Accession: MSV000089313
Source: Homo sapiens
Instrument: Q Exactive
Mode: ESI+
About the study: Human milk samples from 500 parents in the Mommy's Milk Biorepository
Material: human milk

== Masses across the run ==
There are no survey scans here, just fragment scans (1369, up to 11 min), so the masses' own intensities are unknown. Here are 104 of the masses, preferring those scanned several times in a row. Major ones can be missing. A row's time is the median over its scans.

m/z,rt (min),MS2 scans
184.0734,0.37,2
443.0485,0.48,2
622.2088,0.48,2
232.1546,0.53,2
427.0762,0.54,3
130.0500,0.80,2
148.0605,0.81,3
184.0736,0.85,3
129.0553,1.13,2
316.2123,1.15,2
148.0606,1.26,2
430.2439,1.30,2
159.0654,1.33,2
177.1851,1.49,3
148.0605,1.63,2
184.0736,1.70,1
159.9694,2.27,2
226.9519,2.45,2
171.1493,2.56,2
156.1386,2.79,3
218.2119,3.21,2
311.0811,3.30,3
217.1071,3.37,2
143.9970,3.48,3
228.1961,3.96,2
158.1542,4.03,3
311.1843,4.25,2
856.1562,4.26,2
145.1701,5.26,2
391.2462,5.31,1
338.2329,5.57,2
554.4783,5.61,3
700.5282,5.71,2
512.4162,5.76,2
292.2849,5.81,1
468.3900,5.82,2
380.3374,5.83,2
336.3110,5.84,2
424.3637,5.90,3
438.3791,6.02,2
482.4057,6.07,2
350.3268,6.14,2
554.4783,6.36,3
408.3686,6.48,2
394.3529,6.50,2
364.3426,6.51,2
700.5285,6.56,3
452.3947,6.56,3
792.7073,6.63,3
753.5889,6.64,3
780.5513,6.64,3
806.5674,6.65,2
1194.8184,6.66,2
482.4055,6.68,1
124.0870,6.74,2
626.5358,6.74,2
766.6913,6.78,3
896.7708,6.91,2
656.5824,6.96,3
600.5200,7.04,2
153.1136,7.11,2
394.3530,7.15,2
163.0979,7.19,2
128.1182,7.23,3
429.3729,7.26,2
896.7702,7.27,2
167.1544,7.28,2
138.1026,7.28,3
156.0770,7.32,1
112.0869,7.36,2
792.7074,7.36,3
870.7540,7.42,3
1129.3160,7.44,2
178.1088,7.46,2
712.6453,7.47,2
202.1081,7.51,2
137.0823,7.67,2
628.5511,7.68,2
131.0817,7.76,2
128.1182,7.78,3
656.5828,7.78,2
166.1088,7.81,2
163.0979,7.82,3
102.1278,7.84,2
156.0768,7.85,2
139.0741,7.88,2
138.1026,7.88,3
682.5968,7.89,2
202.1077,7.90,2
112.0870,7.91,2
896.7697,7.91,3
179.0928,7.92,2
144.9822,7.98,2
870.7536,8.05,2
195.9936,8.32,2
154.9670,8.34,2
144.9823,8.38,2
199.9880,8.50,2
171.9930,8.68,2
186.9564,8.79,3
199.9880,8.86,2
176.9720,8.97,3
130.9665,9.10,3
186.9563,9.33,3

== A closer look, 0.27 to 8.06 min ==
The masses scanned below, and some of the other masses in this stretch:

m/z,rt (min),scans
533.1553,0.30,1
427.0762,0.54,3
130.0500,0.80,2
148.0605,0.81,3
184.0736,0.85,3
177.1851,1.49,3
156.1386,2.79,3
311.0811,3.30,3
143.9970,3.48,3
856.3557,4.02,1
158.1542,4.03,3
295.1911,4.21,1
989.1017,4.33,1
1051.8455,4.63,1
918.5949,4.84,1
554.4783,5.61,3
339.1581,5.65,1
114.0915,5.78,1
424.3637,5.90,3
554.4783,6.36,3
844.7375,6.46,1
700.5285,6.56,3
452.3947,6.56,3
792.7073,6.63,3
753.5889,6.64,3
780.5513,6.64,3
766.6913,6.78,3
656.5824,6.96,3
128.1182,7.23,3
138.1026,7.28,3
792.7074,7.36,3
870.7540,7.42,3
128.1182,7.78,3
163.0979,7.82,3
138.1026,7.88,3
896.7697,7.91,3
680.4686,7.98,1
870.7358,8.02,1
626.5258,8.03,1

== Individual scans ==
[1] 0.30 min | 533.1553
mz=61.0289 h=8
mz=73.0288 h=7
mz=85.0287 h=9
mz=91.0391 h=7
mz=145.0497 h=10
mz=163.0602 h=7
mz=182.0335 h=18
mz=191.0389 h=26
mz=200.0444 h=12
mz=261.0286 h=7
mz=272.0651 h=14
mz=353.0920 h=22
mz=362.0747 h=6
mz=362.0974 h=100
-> Losses from the precursor: C6H12O6 to 353.0920. Small ions: 163.0602 C6H11O5+, 145.0497 C6H9O4+, 91.0391 C3H7O3+, 85.0287 C4H5O2+, 73.0288 C3H5O2+, 61.0289 C2H5O2+. Ranked ion formulas (unconfirmed): C19H35O13P2+, score 0.25. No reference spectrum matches.

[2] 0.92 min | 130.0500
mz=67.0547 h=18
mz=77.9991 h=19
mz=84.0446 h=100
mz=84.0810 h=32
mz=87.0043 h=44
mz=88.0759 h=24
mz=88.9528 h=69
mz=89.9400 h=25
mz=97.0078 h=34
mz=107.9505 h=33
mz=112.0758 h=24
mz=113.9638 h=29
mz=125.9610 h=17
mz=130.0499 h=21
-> Composition C5H8NO3+; not identified further. Much of the strong signal is not assigned to this ion.

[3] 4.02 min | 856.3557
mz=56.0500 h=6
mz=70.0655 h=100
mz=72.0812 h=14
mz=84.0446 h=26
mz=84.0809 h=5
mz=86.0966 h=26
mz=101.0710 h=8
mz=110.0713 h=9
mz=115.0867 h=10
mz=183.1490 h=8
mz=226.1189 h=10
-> Small ions: 115.0867 C5H11N2O+, 110.0713 C5H8N3+, 101.0710 C4H9N2O+, 86.0966 C5H12N+, 84.0809 C5H10N+, 84.0446 C4H6NO+, 72.0812 C4H10N+, 70.0655 C4H8N+, 56.0500 C3H6N+. Formula: undetermined. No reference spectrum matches.

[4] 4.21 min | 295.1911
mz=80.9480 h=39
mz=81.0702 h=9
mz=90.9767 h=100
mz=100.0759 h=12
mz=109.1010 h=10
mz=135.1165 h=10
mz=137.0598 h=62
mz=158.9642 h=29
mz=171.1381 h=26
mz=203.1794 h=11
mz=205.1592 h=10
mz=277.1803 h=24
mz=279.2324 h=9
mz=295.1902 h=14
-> Tentative composition C17H27O4+. Much of the strong signal is not assigned to this ion.

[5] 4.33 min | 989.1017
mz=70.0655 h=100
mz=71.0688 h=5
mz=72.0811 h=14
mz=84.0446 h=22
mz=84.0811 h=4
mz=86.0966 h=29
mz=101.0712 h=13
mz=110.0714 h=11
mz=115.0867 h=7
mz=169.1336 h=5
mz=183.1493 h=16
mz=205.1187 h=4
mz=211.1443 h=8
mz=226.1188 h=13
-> Small ions: 115.0867 C5H11N2O+, 110.0714 C5H8N3+, 101.0712 C4H9N2O+, 86.0966 C5H12N+, 84.0446 C4H6NO+, 72.0811 C4H10N+, 70.0655 C4H8N+. Formula: undetermined. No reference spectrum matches.

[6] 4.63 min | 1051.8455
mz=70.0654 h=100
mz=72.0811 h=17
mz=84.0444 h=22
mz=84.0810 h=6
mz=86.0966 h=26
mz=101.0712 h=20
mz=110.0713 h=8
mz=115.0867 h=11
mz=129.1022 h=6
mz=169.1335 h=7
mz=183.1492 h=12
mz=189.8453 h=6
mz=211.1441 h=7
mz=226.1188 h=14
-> Small ions: 169.1335 C9H17N2O+, 129.1022 C6H13N2O+, 115.0867 C5H11N2O+, 110.0713 C5H8N3+, 101.0712 C4H9N2O+, 86.0966 C5H12N+, 84.0810 C5H10N+, 84.0444 C4H6NO+, 72.0811 C4H10N+, 70.0654 C4H8N+. Formula: undetermined. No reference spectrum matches.

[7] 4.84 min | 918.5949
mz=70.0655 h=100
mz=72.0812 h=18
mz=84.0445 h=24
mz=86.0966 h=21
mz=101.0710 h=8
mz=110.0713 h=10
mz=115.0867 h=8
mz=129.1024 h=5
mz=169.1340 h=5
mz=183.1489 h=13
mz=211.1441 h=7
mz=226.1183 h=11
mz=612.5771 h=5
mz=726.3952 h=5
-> Small ions: 169.1340 C9H17N2O+, 129.1024 C6H13N2O+, 115.0867 C5H11N2O+, 110.0713 C5H8N3+, 101.0710 C4H9N2O+, 86.0966 C5H12N+, 84.0445 C4H6NO+, 72.0812 C4H10N+, 70.0655 C4H8N+. Formula: undetermined. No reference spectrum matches.

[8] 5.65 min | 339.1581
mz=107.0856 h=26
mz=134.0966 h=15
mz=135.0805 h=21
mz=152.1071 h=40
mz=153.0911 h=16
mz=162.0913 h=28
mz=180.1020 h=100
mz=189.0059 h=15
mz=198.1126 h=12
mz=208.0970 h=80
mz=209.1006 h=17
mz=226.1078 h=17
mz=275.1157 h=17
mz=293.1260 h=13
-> Small ions: 153.0911 C9H13O2+, 152.1071 C9H14NO+, 135.0805 C9H11O+, 134.0966 C9H12N+, 107.0856 C8H11+. Formula: undetermined. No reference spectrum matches.

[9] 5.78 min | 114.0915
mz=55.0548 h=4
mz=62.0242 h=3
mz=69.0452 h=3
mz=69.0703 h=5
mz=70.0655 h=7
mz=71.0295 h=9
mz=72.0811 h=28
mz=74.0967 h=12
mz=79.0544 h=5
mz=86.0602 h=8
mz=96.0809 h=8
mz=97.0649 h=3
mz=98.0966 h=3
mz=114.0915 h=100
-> C6H12NO+; most likely C6H11NO as [M+H]+. No structure assigned.
Assigned peaks:
- 55.0548 = C4H7+ (loss of C2H5NO)
- 69.0703 = C5H9+ (loss of CH3NO)
- 70.0655 = C4H8N+ (loss of C2H4O)
- 72.0811 = C4H10N+ (loss of C2H2O)
- 79.0544 = C6H7+ (loss of H2O + NH3)
- 86.0602 = C4H8NO+ (loss of C2H4)
- 96.0809 = C6H10N+ (loss of H2O)
- 97.0649 = C6H9O+ (loss of NH3)
- 114.0915 = C6H12NO+ (precursor)
Chance of each structure for C6H11NO [M+H]+:
- 3-iminohexan-2-one, CCCC(=N)C(C)=O, p=0.08
- 2-Acetylpyrrolidine, CC(=O)C1CCCN1, p=0.05
- 5-iminohexan-2-one, CC(=N)CCC(C)=O, p=0.03
- other, p=0.84

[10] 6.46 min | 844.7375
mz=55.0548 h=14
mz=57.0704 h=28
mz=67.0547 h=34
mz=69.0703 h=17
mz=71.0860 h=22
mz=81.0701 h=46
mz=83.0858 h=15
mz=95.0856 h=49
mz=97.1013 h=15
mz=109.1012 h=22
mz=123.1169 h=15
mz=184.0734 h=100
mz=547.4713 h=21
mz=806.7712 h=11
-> Small ions: 123.1169 C9H15+, 109.1012 C8H13+, 97.1013 C7H13+, 95.0856 C7H11+, 83.0858 C6H11+, 81.0701 C6H9+, 71.0860 C5H11+, 69.0703 C5H9+, 67.0547 C5H7+, 57.0704 C4H9+. Formula: undetermined. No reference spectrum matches.

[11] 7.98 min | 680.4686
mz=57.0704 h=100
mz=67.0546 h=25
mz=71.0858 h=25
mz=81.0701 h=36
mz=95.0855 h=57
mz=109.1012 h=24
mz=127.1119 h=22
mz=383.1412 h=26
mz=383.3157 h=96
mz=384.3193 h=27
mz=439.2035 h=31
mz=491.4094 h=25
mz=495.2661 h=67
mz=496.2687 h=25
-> Small ions: 127.1119 C8H15O+, 109.1012 C8H13+, 95.0855 C7H11+, 81.0701 C6H9+, 71.0858 C5H11+, 67.0546 C5H7+, 57.0704 C4H9+. Formula: undetermined. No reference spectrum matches.

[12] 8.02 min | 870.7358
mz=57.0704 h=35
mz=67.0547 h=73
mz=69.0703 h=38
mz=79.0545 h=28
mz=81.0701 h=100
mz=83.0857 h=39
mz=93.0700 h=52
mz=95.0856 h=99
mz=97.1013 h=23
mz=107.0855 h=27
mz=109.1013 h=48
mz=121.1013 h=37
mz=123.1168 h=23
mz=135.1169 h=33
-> Small ions: 135.1169 C10H15+, 123.1168 C9H15+, 121.1013 C9H13+, 109.1013 C8H13+, 107.0855 C8H11+, 97.1013 C7H13+, 95.0856 C7H11+, 93.0700 C7H9+, 83.0857 C6H11+, 81.0701 C6H9+, 79.0545 C6H7+, 69.0703 C5H9+, 67.0547 C5H7+, 57.0704 C4H9+. Formula: undetermined. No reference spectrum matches.

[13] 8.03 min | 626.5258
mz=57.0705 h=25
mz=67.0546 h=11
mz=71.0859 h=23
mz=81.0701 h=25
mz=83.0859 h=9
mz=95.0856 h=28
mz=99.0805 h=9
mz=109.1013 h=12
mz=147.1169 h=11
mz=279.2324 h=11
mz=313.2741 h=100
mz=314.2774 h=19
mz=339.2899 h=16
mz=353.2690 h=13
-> Small ions: 147.1169 C11H15+, 109.1013 C8H13+, 99.0805 C6H11O+, 95.0856 C7H11+, 83.0859 C6H11+, 81.0701 C6H9+, 71.0859 C5H11+, 67.0546 C5H7+. Formula: undetermined. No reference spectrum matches.

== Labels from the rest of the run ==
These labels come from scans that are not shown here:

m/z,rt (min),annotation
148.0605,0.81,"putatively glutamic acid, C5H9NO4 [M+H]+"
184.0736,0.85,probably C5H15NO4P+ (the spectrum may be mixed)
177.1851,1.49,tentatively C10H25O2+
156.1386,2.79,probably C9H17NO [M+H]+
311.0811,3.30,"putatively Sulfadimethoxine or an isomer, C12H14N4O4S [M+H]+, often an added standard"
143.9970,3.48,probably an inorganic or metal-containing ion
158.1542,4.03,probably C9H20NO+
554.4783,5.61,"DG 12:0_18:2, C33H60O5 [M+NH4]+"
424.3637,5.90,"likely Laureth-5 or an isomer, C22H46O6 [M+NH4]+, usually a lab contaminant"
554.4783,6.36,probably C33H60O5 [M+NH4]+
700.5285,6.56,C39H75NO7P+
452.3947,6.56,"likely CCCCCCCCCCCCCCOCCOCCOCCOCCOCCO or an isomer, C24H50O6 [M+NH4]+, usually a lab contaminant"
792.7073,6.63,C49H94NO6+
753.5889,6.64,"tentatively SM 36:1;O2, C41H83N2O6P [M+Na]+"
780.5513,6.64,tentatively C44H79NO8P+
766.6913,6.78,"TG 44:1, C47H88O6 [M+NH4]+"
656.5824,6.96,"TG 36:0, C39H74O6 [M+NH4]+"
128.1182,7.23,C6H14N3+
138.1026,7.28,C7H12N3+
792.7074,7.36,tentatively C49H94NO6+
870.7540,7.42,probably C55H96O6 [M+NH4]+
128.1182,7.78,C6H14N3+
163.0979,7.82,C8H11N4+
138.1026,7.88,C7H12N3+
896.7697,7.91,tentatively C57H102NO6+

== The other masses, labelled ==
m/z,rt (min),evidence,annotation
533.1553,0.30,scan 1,no label
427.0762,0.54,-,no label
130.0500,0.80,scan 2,probably C5H8NO3+ (the spectrum may be mixed)
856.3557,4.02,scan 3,no label
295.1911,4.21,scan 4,tentatively C17H27O4+ (the spectrum may be mixed)
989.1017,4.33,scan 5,no label
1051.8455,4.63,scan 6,no label
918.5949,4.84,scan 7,no label
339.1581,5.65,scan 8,no label
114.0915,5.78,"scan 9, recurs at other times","probably C6H11NO [M+H]+ (perhaps background, or a peak's tail)"
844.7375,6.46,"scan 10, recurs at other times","no label (perhaps background, or a peak's tail)"
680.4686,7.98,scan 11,no label
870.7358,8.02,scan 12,no label
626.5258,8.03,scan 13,no label